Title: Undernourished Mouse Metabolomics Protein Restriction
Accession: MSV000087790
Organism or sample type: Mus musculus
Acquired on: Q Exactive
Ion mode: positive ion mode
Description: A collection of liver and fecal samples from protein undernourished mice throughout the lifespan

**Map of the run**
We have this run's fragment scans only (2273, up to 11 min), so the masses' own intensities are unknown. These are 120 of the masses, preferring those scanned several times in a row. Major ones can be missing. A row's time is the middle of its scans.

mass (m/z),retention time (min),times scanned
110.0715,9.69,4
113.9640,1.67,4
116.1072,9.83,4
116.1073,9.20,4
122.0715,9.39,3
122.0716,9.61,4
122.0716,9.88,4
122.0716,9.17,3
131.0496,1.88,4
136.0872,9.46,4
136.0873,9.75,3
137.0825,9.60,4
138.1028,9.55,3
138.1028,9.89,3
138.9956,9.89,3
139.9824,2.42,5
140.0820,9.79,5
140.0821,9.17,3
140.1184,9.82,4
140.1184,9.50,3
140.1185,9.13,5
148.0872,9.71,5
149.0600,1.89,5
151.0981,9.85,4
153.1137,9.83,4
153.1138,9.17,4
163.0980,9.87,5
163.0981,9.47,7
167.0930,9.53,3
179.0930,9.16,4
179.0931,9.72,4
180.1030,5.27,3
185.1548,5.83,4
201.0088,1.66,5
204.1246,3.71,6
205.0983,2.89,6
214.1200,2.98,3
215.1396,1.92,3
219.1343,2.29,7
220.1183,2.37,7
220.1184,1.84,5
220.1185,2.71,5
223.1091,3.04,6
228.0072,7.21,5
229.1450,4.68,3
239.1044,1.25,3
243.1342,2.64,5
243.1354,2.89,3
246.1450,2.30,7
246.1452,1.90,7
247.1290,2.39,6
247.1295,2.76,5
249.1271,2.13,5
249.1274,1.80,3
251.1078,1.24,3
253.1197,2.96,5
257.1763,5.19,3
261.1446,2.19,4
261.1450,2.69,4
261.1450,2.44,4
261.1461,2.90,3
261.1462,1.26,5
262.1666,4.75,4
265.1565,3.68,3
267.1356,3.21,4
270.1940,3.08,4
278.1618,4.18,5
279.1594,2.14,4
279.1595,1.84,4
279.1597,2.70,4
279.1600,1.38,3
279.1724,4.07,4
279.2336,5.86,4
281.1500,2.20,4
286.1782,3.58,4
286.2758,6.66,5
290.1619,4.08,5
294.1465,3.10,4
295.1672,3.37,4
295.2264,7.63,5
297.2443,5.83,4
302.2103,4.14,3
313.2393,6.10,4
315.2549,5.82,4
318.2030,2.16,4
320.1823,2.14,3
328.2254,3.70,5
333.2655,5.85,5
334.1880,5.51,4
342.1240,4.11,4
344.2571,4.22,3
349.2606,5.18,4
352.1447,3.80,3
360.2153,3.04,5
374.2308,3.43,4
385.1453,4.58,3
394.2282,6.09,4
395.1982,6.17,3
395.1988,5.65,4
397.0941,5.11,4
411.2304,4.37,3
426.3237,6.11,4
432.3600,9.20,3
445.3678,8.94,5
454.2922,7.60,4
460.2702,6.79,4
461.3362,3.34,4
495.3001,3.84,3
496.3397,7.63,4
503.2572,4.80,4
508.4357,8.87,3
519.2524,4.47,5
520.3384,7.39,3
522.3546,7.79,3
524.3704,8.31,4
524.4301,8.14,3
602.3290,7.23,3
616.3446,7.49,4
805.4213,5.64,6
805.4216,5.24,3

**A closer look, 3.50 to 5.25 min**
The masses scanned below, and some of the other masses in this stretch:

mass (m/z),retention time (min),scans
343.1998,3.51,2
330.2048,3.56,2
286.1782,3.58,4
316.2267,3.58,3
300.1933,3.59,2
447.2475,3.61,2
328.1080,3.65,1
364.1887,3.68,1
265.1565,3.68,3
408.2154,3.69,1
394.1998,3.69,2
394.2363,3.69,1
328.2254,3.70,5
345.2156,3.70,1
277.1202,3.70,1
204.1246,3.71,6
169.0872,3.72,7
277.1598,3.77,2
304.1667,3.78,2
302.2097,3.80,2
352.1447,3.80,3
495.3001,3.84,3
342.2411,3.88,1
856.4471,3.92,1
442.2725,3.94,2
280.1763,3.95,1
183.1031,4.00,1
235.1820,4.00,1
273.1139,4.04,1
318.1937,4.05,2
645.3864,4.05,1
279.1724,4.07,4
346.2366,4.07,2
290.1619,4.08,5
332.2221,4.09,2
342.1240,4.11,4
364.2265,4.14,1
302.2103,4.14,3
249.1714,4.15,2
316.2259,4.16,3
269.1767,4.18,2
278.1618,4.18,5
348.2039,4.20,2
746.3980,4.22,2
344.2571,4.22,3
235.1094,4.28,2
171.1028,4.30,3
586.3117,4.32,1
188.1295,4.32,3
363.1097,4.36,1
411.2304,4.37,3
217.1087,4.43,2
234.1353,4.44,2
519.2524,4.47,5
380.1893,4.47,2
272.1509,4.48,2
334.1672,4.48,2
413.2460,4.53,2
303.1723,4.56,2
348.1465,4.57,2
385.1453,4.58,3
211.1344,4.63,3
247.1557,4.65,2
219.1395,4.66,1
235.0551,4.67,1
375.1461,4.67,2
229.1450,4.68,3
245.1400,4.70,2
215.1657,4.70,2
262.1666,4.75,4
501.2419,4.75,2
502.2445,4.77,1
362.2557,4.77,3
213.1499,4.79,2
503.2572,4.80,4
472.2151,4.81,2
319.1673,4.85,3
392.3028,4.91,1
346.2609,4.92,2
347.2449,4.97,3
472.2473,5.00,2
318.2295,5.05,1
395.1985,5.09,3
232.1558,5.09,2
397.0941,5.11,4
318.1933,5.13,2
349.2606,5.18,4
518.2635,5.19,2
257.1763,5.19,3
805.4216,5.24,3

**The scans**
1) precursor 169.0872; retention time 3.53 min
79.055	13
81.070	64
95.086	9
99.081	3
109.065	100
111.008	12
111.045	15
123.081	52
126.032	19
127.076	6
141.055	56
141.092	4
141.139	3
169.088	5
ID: Likely formula C9H12O3 ([M+H]+, ion C9H13O3+). This scan alone may not settle the call. (p = 0.81).
Peak assignments: m/z 169.088 precursor; m/z 141.092 C8H13O2+ (loss of CO); m/z 141.055 C7H9O3+ (loss of C2H4); m/z 127.076 C7H11O2+ (loss of C2H2O); m/z 123.081 C8H11O+ (loss of CH2O2); m/z 111.045 C6H7O2+ (loss of C3H6O); m/z 111.008 C5H3O3+ (loss of C4H10); m/z 109.065 C7H9O+ (loss of C2H4O2); m/z 95.086 C7H11+ (loss of C2H2O3); m/z 81.070 C6H9+ (loss of C3H4O3); m/z 79.055 C6H7+ (loss of C3H6O3)

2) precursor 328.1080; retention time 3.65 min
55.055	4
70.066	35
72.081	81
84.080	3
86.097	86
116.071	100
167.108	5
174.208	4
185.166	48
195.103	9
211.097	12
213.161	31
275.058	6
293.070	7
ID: Low-mass fragments fit 116.071 C5H10NO2+, 86.097 C5H12N+, 72.081 C4H10N+, 70.066 C4H8N+. Possible markers: 86.097 (leucine or isoleucine immonium), 70.066 (proline immonium).

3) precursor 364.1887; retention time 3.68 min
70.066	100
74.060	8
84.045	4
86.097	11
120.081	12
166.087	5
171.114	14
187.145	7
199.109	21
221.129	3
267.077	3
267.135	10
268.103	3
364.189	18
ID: Likely Pro-Thr-Phe, CC(O)C(NC(=O)C1CCCN1)C(=O)NC(Cc1ccccc1)C(=O)O or a close isomer (C18H25N3O5, [M+H]+). (p = 0.72).
Peak assignments: m/z 364.189 precursor; m/z 267.135 C13H19N2O4+ (loss of C5H7NO); m/z 199.109 C9H15N2O3+; m/z 187.145 C9H19N2O2+; m/z 171.114 C8H15N2O2+; m/z 166.087 C9H12NO2+; m/z 120.081 C8H10N+; m/z 86.097 C5H12N+; m/z 84.045 C4H6NO+; m/z 74.060 C3H8NO+; m/z 70.066 C4H8N+

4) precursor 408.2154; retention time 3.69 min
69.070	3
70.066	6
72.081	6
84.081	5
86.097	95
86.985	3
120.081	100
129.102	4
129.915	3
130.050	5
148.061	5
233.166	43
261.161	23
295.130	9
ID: Likely formula C20H29N3O6 ([M+H]+, ion C20H30N3O6+). (p = 1.00).
Peak assignments: m/z 295.130 C14H19N2O5+; m/z 261.161 C15H21N2O2+; m/z 233.166 C14H21N2O+; m/z 148.061 C5H10NO4+; m/z 130.050 C5H8NO3+; m/z 129.102 C6H13N2O+; m/z 120.081 C8H10N+; m/z 86.097 C5H12N+; m/z 84.081 C5H10N+; m/z 72.081 C4H10N+; m/z 70.066 C4H8N+
Structure candidates for C20H29N3O6 [M+H]+, most likely first: Leu-Phe-Glu, CC(C)CC(N)C(=O)NC(Cc1ccccc1)C(=O)NC(CCC(=O)O)C(=O)O 28%; Ile-Phe-Glu, CCC(C)C(N)C(=O)NC(Cc1ccccc1)C(=O)NC(CCC(=O)O)C(=O)O 17%; none of these 55%

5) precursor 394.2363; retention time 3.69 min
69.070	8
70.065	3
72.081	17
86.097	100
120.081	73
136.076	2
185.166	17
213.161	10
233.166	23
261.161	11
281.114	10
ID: Likely formula C20H31N3O5 ([M+H]+, ion C20H32N3O5+). (p = 0.94).
Peak assignments: m/z 281.114 C13H17N2O5+; m/z 261.161 C15H21N2O2+; m/z 233.166 C14H21N2O+; m/z 213.161 C11H21N2O2+; m/z 185.166 C10H21N2O+; m/z 120.081 C8H10N+; m/z 86.097 C5H12N+; m/z 72.081 C4H10N+; m/z 69.070 C5H9+
Structure candidates for C20H31N3O5 [M+H]+, most likely first: Ile-Val-Tyr, CCC(C)C(N)C(=O)NC(C(=O)NC(Cc1ccc(O)cc1)C(=O)O)C(C)C 6%; Val-Ile-Tyr, CCC(C)C(NC(=O)C(N)C(C)C)C(=O)NC(Cc1ccc(O)cc1)C(=O)O 5%; none of these 89%

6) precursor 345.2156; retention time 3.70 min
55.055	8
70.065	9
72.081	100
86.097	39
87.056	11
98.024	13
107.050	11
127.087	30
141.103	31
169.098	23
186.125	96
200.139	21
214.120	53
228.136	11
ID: Likely formula C15H28N4O5 ([M+H]+, ion C15H29N4O5+). This scan alone may not settle the call. (p = 0.90).
Peak assignments: m/z 228.136 C10H18N3O3+; m/z 214.120 C9H16N3O3+; m/z 200.139 C9H18N3O2+; m/z 186.125 C8H16N3O2+; m/z 169.098 C8H13N2O2+; m/z 141.103 C7H13N2O+; m/z 127.087 C6H11N2O+; m/z 107.050 C7H7O+; m/z 98.024 C4H4NO2+; m/z 87.056 C3H7N2O+; m/z 86.097 C5H12N+; m/z 72.081 C4H10N+; m/z 70.065 C4H8N+; m/z 55.055 C4H7+
Structure candidates for C15H28N4O5 [M+H]+, most likely first: Val-Asn-Ile, CCC(C)C(NC(=O)C(CC(N)=O)NC(=O)C(N)C(C)C)C(=O)O 14%; Val-Asn-Leu, CC(C)CC(NC(=O)C(CC(N)=O)NC(=O)C(N)C(C)C)C(=O)O 12%; none of these 74%

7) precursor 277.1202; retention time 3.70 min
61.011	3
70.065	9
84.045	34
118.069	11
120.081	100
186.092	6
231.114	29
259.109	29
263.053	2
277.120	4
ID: [M+H]+ of C14H16N2O4; a weak lead is 3-(5-benzyl-3,6-dioxopiperazin-2-yl)propanoic acid, O=C(O)CCC1NC(=O)C(Cc2ccccc2)NC1=O or something close to it. (p = 0.65).
Peak assignments: m/z 277.120 precursor; m/z 259.109 C14H15N2O3+ (loss of H2O); m/z 231.114 C13H15N2O2+ (loss of CH2O2); m/z 186.092 C12H12NO+ (loss of C2H5NO3); m/z 120.081 C8H10N+; m/z 84.045 C4H6NO+; m/z 70.065 C4H8N+

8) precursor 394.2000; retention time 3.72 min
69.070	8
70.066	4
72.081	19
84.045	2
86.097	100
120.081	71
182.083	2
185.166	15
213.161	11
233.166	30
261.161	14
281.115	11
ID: [M+H]+ of C19H27N3O6; a weak lead is Ile-Phe-Asp, CCC(C)C(N)C(=O)NC(Cc1ccccc1)C(=O)NC(CC(=O)O)C(=O)O or something close to it. (p = 0.50).
Peak assignments: m/z 281.115 C13H17N2O5+; m/z 261.161 C15H21N2O2+; m/z 233.166 C14H21N2O+; m/z 213.161 C11H21N2O2+; m/z 185.166 C10H21N2O+; m/z 120.081 C8H10N+; m/z 86.097 C5H12N+; m/z 72.081 C4H10N+; m/z 70.066 C4H8N+; m/z 69.070 C5H9+

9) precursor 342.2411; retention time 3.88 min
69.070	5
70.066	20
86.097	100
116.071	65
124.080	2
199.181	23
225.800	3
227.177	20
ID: [M+H]+ of C17H31N3O4; a weak lead is Ile-Ile-Pro, CCC(C)C(N)C(=O)NC(C(=O)N1CCCC1C(=O)O)C(C)CC or something close to it. (p = 0.53).
Peak assignments: m/z 227.177 C12H23N2O2+; m/z 199.181 C11H23N2O+; m/z 116.071 C5H10NO2+; m/z 86.097 C5H12N+; m/z 70.066 C4H8N+; m/z 69.070 C5H9+
Structure candidates for C17H31N3O4 [M+H]+, most likely first: Ile-Ile-Pro, CCC(C)C(N)C(=O)NC(C(=O)N1CCCC1C(=O)O)C(C)CC 25%; Ile-Leu-Pro, CCC(C)C(N)C(=O)NC(CC(C)C)C(=O)N1CCCC1C(=O)O 8%; Leu-Ile-Pro, CCC(C)C(NC(=O)C(N)CC(C)C)C(=O)N1CCCC1C(=O)O 5%; Leu-Leu-Pro, CC(C)CC(N)C(=O)NC(CC(C)C)C(=O)N1CCCC1C(=O)O 5%; none of these 57%

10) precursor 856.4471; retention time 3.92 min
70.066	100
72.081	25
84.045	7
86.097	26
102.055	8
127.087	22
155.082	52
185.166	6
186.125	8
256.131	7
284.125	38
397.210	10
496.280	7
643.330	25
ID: Likely formula C37H61N9O14 ([M+H]+, ion C37H62N9O14+). This scan alone may not settle the call. (p = 0.88).
Peak assignments: m/z 186.125 C8H16N3O2+; m/z 185.166 C10H21N2O+; m/z 155.082 C7H11N2O2+; m/z 127.087 C6H11N2O+; m/z 102.055 C4H8NO2+; m/z 86.097 C5H12N+; m/z 84.045 C4H6NO+; m/z 72.081 C4H10N+; m/z 70.066 C4H8N+

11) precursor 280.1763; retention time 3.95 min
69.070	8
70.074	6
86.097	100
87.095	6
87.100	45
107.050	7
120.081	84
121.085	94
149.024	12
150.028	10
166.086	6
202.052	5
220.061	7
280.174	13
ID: [M+H]+ of C15H22N2O3; a weak lead is H-Ile-Phe, CCC(C)C(N)C(=O)NC(Cc1ccccc1)C(=O)O or something close to it. What was isolated is the M+1 isotope of that ion. (p = 0.65)

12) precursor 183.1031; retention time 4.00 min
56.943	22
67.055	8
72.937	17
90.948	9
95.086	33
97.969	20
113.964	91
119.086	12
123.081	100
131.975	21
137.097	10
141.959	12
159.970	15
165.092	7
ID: Likely formula C10H14O3 ([M+H]+, ion C10H15O3+). Some main peaks are unassigned, so the spectrum may be mixed.

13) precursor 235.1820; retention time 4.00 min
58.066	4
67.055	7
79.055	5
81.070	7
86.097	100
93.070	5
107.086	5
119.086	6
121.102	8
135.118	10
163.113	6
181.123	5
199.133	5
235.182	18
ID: Best ion formula, uncertain: C14H23N2O+. (p = 0.66).
Peak assignments: m/z 235.182 precursor; m/z 163.113 C11H15O+ (loss of C3H8N2); m/z 135.118 C10H15+; m/z 121.102 C9H13+; m/z 119.086 C9H11+; m/z 107.086 C8H11+; m/z 93.070 C7H9+; m/z 86.097 C5H12N+; m/z 81.070 C6H9+; m/z 79.055 C6H7+; m/z 67.055 C5H7+; m/z 58.066 C3H8N+

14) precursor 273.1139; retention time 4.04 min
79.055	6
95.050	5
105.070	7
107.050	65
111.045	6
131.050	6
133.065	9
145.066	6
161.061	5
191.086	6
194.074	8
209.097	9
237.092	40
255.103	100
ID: Likely formula C16H16O4 ([M+H]+, ion C16H17O4+). This scan alone may not settle the call. (p = 0.85).
Peak assignments: m/z 255.103 C16H15O3+ (loss of H2O); m/z 237.092 C16H13O2+ (loss of 2 H2O); m/z 209.097 C15H13O+ (loss of CH2O2 + H2O); m/z 191.086 C15H11+; m/z 161.061 C10H9O2+; m/z 145.066 C10H9O+; m/z 133.065 C9H9O+; m/z 131.050 C9H7O+; m/z 111.045 C6H7O2+; m/z 107.050 C7H7O+; m/z 105.070 C8H9+; m/z 95.050 C6H7O+; m/z 79.055 C6H7+

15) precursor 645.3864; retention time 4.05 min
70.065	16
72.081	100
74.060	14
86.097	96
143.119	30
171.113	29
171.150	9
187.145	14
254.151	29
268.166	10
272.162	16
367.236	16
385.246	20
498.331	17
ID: Likely formula C29H52N6O10 ([M+H]+, ion C29H53N6O10+). (p = 0.76).
Peak assignments: m/z 272.162 C12H22N3O4+; m/z 268.166 C13H22N3O3+; m/z 254.151 C12H20N3O3+; m/z 187.145 C9H19N2O2+; m/z 171.150 C9H19N2O+; m/z 171.113 C8H15N2O2+; m/z 143.119 C7H15N2O+; m/z 86.097 C5H12N+; m/z 74.060 C3H8NO+; m/z 72.081 C4H10N+; m/z 70.065 C4H8N+

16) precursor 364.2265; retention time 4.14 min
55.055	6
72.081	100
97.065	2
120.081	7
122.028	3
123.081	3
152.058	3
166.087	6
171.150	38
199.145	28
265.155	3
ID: Likely formula C19H29N3O4 ([M+H]+, ion C19H30N3O4+). This scan alone may not settle the call. (p = 0.79).
Peak assignments: m/z 199.145 C10H19N2O2+; m/z 171.150 C9H19N2O+; m/z 166.087 C9H12NO2+; m/z 120.081 C8H10N+; m/z 72.081 C4H10N+; m/z 55.055 C4H7+
Structure candidates for C19H29N3O4 [M+H]+, most likely first: Val-Val-Phe, CC(C)C(N)C(=O)NC(C(=O)NC(Cc1ccccc1)C(=O)O)C(C)C 45%; none of these 55%

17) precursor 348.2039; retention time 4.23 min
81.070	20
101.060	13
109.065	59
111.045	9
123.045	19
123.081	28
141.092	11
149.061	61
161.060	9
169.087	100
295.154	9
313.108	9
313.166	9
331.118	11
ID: Best ion formula, uncertain: C16H30NO7+. (p = 0.72).
Peak assignments: m/z 313.166 C16H25O6+ (loss of H2O + NH3); m/z 295.154 C16H23O5+ (loss of 2 H2O + NH3); m/z 169.087 C9H13O3+; m/z 161.060 C10H9O2+; m/z 149.061 C9H9O2+; m/z 141.092 C8H13O2+; m/z 123.081 C8H11O+; m/z 123.045 C7H7O2+; m/z 111.045 C6H7O2+; m/z 109.065 C7H9O+; m/z 101.060 C5H9O2+; m/z 81.070 C6H9+

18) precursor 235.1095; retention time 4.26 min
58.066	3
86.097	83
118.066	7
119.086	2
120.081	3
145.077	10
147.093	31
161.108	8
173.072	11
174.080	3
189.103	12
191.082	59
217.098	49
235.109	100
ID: Composition C12H15N2O3+; not identified further. This scan alone may not settle the call. (p = 0.98).
Peak assignments: m/z 235.109 precursor; m/z 217.098 C12H13N2O2+ (loss of H2O); m/z 191.082 C10H11N2O2+ (loss of C2H4O); m/z 189.103 C11H13N2O+ (loss of CH2O2); m/z 173.072 C10H9N2O+ (loss of C2H6O2); m/z 161.108 C10H13N2+ (loss of C2H2O3); m/z 147.093 C9H11N2+ (loss of C3H4O3); m/z 145.077 C9H9N2+ (loss of C3H6O3); m/z 118.066 C8H8N+

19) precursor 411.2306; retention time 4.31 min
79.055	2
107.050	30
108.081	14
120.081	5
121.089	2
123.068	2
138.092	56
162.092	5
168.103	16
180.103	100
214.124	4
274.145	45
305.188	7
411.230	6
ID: Likely formula C24H30N2O4 ([M+H]+, ion C24H31N2O4+). (p = 0.89).
Peak assignments: m/z 411.230 precursor; m/z 305.188 C17H25N2O3+; m/z 274.145 C16H20NO3+; m/z 180.103 C10H14NO2+; m/z 168.103 C9H14NO2+; m/z 162.092 C10H12NO+; m/z 138.092 C8H12NO+; m/z 120.081 C8H10N+; m/z 108.081 C7H10N+; m/z 107.050 C7H7O+

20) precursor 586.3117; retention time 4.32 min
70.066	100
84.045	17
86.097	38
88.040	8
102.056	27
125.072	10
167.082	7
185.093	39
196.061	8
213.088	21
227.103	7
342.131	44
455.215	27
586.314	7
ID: [M+H]+ of C26H43N5O10; a weak lead is CCC(C)C(NC(=O)C(CC(=O)O)NC(=O)C(NC(=O)C1CCCN1C(=O)C(N)CCC(=O)O)C(C)CC)C(=O)O or something close to it. (p = 0.52).
Peak assignments: m/z 586.314 precursor; m/z 342.131 C14H20N3O7+; m/z 227.103 C10H15N2O4+; m/z 213.088 C9H13N2O4+; m/z 185.093 C8H13N2O3+; m/z 167.082 C8H11N2O2+; m/z 125.072 C6H9N2O+; m/z 102.056 C4H8NO2+; m/z 88.040 C3H6NO2+; m/z 86.097 C5H12N+; m/z 84.045 C4H6NO+; m/z 70.066 C4H8N+

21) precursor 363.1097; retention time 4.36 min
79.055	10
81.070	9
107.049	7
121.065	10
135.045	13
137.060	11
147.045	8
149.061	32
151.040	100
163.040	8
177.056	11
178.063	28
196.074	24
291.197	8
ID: Likely formula C18H18O8 ([M+H]+, ion C18H19O8+). (p = 0.85).
Peak assignments: m/z 177.056 C10H9O3+; m/z 163.040 C9H7O3+; m/z 151.040 C8H7O3+; m/z 149.061 C9H9O2+; m/z 147.045 C9H7O2+; m/z 137.060 C8H9O2+; m/z 135.045 C8H7O2+; m/z 121.065 C8H9O+; m/z 107.049 C7H7O+; m/z 81.070 C6H9+; m/z 79.055 C6H7+
Structure candidates for C18H18O8 [M+H]+, most likely first: COc1cc(C(=O)C(CO)Oc2ccc(C(=O)O)cc2OC)ccc1O (in silico) 18%; none of these 82%

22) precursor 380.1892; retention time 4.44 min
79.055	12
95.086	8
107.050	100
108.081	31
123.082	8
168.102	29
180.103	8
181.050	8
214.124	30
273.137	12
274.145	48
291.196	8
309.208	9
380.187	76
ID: Low-mass fragments fit 95.086 C7H11+, 79.055 C6H7+. Ranked ion formulas (unconfirmed): C23H26NO4+ 0.31; C20H30NO4S+ 0.15.

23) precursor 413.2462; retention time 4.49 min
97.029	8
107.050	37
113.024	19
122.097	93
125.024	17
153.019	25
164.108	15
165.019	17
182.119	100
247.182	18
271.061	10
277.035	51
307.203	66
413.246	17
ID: Best ion formula, uncertain: C24H33N2O4+. (p = 0.65).
Peak assignments: m/z 413.246 precursor; m/z 307.203 C17H27N2O3+; m/z 247.182 C15H23N2O+; m/z 182.119 C10H16NO2+; m/z 165.019 C8H5O4+; m/z 164.108 C10H14NO+; m/z 153.019 C7H5O4+; m/z 125.024 C6H5O3+; m/z 122.097 C8H12N+; m/z 113.024 C5H5O3+; m/z 107.050 C7H7O+; m/z 97.029 C5H5O2+

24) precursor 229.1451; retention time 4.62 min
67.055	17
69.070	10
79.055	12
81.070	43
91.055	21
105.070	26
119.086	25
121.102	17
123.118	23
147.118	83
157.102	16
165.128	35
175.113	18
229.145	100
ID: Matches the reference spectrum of FA 12:2;O2: C12H20O4, ion [M+H]+.
Peak assignments: m/z 229.145 precursor; m/z 175.113 C12H15O+ (loss of 3 H2O); m/z 165.128 C11H17O+ (loss of CH2O2 + H2O); m/z 157.102 C12H13+; m/z 147.118 C11H15+; m/z 123.118 C9H15+; m/z 121.102 C9H13+; m/z 119.086 C9H11+; m/z 105.070 C8H9+; m/z 91.055 C7H7+; m/z 81.070 C6H9+; m/z 79.055 C6H7+; m/z 69.070 C5H9+; m/z 67.055 C5H7+

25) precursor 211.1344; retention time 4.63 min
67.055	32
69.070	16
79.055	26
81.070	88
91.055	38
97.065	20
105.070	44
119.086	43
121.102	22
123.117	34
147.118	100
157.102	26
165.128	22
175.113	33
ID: Comes out with scan 24, and together they fit one molecule, C12H20O4, as [M+H]+ there and [M+H-H2O]+ here. So this ion is probably C12H19O3+.
Peak assignments: m/z 175.113 C12H15O+ (loss of 2 H2O); m/z 165.128 C11H17O+ (loss of CH2O2); m/z 157.102 C12H13+ (loss of 3 H2O); m/z 147.118 C11H15+ (loss of CH2O2 + H2O); m/z 123.117 C9H15+ (loss of C3H4O3); m/z 121.102 C9H13+ (loss of C3H6O3); m/z 119.086 C9H11+ (loss of C3H8O3); m/z 105.070 C8H9+; m/z 97.065 C6H9O+; m/z 91.055 C7H7+; m/z 81.070 C6H9+; m/z 79.055 C6H7+; m/z 69.070 C5H9+; m/z 67.055 C5H7+

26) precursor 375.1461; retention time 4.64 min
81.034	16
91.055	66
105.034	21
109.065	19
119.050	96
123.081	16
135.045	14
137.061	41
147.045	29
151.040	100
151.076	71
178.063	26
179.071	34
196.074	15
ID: No confident match or formula.

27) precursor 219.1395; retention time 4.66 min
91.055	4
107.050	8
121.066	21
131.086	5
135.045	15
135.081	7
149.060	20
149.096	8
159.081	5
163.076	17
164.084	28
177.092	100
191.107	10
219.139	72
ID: Composition C14H19O2+; not identified further. This scan alone may not settle the call. (p = 0.97).
Peak assignments: m/z 219.139 precursor; m/z 191.107 C12H15O2+ (loss of C2H4); m/z 177.092 C11H13O2+ (loss of C3H6); m/z 163.076 C10H11O2+ (loss of C4H8); m/z 159.081 C11H11O+ (loss of C3H8O); m/z 149.096 C10H13O+ (loss of C4H6O); m/z 149.060 C9H9O2+ (loss of C5H10); m/z 135.081 C9H11O+ (loss of C5H8O); m/z 135.045 C8H7O2+ (loss of C6H12); m/z 131.086 C10H11+ (loss of C4H8O2); m/z 121.066 C8H9O+ (loss of C6H10O); m/z 107.050 C7H7O+
Structure candidates for C14H18O2 [M+H]+, most likely first: 2,2,7,7-tetramethyl-3,6-dihydrofuro[3,2-g][1]benzofuran, CC1(C)Cc2ccc3c(c2O1)OC(C)(C)C3 11%; 3,8-dimethyl-2,3,4,7,8,9-hexahydropyrano[2,3-g]chromene, CC1COc2cc3c(cc2C1)OCC(C)C3 5%; 2,2-dimethyl-7-(2-methylprop-2-enoxy)-3H-1-benzofuran, C=C(C)COc1cccc2c1OC(C)(C)C2 4%; none of these 80%

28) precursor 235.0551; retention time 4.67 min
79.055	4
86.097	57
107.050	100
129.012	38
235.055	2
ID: Best ion formula, uncertain: C11H11N2O2S+. (p = 0.64).
Peak assignments: m/z 235.055 precursor; m/z 129.012 C4H5N2OS+; m/z 107.050 C7H7O+; m/z 79.055 C6H7+

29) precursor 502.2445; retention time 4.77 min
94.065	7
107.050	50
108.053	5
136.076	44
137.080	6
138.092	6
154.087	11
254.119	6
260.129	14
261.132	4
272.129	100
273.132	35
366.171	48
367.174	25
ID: Best ion formula, uncertain: C30H33N2O5+. What was isolated is the M+1 isotope of that ion. (p = 0.74)

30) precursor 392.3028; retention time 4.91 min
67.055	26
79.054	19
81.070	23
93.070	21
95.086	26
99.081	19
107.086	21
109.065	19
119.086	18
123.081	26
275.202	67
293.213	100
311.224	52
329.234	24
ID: Best ion formula, uncertain: C20H42NO6+. (p = 0.69).
Peak assignments: m/z 329.234 C18H33O5+; m/z 311.224 C18H31O4+; m/z 293.213 C18H29O3+; m/z 275.202 C18H27O2+; m/z 123.081 C8H11O+; m/z 119.086 C9H11+; m/z 109.065 C7H9O+; m/z 107.086 C8H11+; m/z 99.081 C6H11O+; m/z 95.086 C7H11+; m/z 93.070 C7H9+; m/z 81.070 C6H9+; m/z 79.054 C6H7+; m/z 67.055 C5H7+

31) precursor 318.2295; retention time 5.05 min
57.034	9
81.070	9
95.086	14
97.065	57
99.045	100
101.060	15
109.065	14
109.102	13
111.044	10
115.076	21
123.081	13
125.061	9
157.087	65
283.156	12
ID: Best ion formula, uncertain: C16H32NO5+. This scan alone may not settle the call. (p = 0.82).
Peak assignments: m/z 157.087 C8H13O3+; m/z 125.061 C7H9O2+; m/z 123.081 C8H11O+; m/z 115.076 C6H11O2+; m/z 111.044 C6H7O2+; m/z 109.102 C8H13+; m/z 109.065 C7H9O+; m/z 101.060 C5H9O2+; m/z 99.045 C5H7O2+; m/z 97.065 C6H9O+; m/z 95.086 C7H11+; m/z 81.070 C6H9+; m/z 57.034 C3H5O+

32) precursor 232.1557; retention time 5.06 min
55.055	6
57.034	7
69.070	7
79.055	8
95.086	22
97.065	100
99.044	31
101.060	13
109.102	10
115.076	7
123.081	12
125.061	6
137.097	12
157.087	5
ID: Likely formula C11H18O4 ([M+NH4]+, ion C11H22NO4+). This scan alone may not settle the call. (p = 0.87).
Peak assignments: m/z 157.087 C8H13O3+ (loss of C3H9NO); m/z 137.097 C9H13O+; m/z 125.061 C7H9O2+; m/z 123.081 C8H11O+; m/z 115.076 C6H11O2+; m/z 109.102 C8H13+; m/z 101.060 C5H9O2+; m/z 99.044 C5H7O2+; m/z 97.065 C6H9O+; m/z 95.086 C7H11+; m/z 79.055 C6H7+; m/z 69.070 C5H9+; m/z 57.034 C3H5O+; m/z 55.055 C4H7+

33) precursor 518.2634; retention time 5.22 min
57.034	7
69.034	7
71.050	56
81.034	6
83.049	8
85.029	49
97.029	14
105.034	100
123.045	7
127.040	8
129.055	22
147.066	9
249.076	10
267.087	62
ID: Likely formula C24H36O11 ([M+NH4]+, ion C24H40NO11+). This scan alone may not settle the call. (p = 0.85).
Peak assignments: m/z 267.087 C13H15O6+; m/z 249.076 C13H13O5+; m/z 147.066 C6H11O4+; m/z 129.055 C6H9O3+; m/z 127.040 C6H7O3+; m/z 123.045 C7H7O2+; m/z 105.034 C7H5O+; m/z 97.029 C5H5O2+; m/z 85.029 C4H5O2+; m/z 83.049 C5H7O+; m/z 81.034 C5H5O+; m/z 71.050 C4H7O+; m/z 69.034 C4H5O+; m/z 57.034 C3H5O+

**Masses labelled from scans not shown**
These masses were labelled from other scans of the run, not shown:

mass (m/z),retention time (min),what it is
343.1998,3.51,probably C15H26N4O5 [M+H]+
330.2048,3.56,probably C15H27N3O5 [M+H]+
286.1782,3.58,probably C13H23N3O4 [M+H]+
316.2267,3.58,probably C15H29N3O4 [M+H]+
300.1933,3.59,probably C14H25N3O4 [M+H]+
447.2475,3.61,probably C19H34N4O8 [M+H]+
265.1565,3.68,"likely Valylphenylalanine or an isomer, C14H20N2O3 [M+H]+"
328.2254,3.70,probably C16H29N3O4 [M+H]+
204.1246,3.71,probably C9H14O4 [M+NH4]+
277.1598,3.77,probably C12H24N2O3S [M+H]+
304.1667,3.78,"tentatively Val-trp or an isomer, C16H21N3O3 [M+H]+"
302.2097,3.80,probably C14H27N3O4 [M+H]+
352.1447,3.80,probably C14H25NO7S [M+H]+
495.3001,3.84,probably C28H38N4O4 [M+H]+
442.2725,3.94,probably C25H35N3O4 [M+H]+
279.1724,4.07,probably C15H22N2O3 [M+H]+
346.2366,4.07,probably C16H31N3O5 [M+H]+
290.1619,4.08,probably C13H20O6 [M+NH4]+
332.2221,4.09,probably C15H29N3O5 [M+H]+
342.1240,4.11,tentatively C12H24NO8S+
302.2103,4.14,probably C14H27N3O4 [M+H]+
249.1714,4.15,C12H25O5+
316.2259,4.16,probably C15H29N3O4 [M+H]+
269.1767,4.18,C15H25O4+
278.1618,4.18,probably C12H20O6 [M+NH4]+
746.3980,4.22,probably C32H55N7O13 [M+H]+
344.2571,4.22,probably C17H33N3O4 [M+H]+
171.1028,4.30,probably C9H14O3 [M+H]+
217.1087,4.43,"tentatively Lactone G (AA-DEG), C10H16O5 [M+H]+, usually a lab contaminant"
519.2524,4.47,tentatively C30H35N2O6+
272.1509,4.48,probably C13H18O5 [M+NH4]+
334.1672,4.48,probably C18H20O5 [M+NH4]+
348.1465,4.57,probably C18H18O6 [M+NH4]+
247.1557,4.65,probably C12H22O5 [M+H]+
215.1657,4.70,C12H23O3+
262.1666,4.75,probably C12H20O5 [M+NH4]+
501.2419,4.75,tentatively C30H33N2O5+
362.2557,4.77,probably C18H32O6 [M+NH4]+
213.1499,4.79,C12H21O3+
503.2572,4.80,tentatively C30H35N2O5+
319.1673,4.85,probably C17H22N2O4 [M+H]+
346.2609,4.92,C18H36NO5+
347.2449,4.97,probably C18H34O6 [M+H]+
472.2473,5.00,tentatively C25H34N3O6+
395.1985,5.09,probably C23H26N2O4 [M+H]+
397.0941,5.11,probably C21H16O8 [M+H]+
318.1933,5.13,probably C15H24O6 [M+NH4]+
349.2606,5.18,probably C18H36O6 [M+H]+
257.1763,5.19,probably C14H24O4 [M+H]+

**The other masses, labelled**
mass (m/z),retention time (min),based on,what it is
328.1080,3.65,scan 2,unknown
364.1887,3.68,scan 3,"likely Pro-Thr-Phe or an isomer, C18H25N3O5 [M+H]+"
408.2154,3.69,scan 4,probably C20H29N3O6 [M+H]+
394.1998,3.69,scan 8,"tentatively Ile-Phe-Asp or an isomer, C19H27N3O6 [M+H]+"
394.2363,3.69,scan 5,probably C20H31N3O5 [M+H]+
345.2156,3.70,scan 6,probably C15H28N4O5 [M+H]+
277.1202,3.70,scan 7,"tentatively 3-(5-benzyl-3,6-dioxopiperazin-2-yl)propanoic acid or an isomer, C14H16N2O4 [M+H]+"
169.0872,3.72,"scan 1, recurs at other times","probably C9H12O3 [M+H]+ (perhaps background, or a peak's tail)"
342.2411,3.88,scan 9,"tentatively Ile-Ile-Pro or an isomer, C17H31N3O4 [M+H]+"
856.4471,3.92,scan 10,probably C37H61N9O14 [M+H]+
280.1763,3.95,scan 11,perhaps an isotope peak of C15H23N2O3+
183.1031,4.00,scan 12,probably C10H14O3 [M+H]+ (the spectrum may be mixed)
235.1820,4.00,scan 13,tentatively C14H23N2O+
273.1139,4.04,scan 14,probably C16H16O4 [M+H]+
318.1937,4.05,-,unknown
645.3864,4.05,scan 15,probably C29H52N6O10 [M+H]+
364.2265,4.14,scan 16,probably C19H29N3O4 [M+H]+
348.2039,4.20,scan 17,tentatively C16H30NO7+
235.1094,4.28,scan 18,probably C12H15N2O3+
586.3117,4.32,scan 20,"tentatively CCC(C)C(NC(=O)C(CC(=O)O)NC(=O)C(NC(=O)C1CCCN1C(=O)C(N)CCC(=O)O)C(C)CC)C(=O)O or an isomer, C26H43N5O10 [M+H]+"
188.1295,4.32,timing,probably [M+NH4]+ of the molecule that gives 171.1028 (C9H14O3)
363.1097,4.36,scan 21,probably C18H18O8 [M+H]+
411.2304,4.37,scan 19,probably C24H30N2O4 [M+H]+
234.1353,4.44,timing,"probably [M+NH4]+ of the molecule that gives 217.1087 (tentatively Lactone G (AA-DEG)), usually a lab contaminant"
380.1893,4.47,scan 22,unknown
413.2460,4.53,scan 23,tentatively C24H33N2O4+
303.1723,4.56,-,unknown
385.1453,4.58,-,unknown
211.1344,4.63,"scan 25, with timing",probably [M+H-H2O]+ of the molecule that gives 229.1450 (putatively FA 12:2;O2)
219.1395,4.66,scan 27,probably C14H19O2+
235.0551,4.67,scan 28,tentatively C11H11N2O2S+
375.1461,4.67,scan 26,unknown
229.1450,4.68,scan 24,"putatively FA 12:2;O2, C12H20O4 [M+H]+"
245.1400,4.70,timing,probably [M+H]+ of the molecule that gives 262.1666 (C12H20O5)
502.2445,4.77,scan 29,perhaps an isotope peak of C30H33N2O5+
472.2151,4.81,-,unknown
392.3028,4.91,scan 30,tentatively C20H42NO6+
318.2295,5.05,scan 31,tentatively C16H32NO5+
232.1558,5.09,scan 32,probably C11H18O4 [M+NH4]+
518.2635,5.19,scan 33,probably C24H36O11 [M+NH4]+
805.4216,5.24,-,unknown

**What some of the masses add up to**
- At 4.30 min, 2 masses probably come from one molecule, C9H14O3: 171.1028 [M+H]+ and 188.1295 [M+NH4]+.
- At 4.43 min, 2 masses probably come from one molecule, tentatively Lactone G (AA-DEG) (C10H16O5), usually a lab contaminant: 217.1087 [M+H]+ and 234.1353 [M+NH4]+.
- At 4.68 min, 2 masses probably come from one molecule, putatively FA 12:2;O2 (C12H20O4): 229.1450 [M+H]+ and 211.1344 [M+H-H2O]+.
- At 4.75 min, 2 masses probably come from one molecule, C12H20O5: 262.1666 [M+NH4]+ and 245.1400 [M+H]+.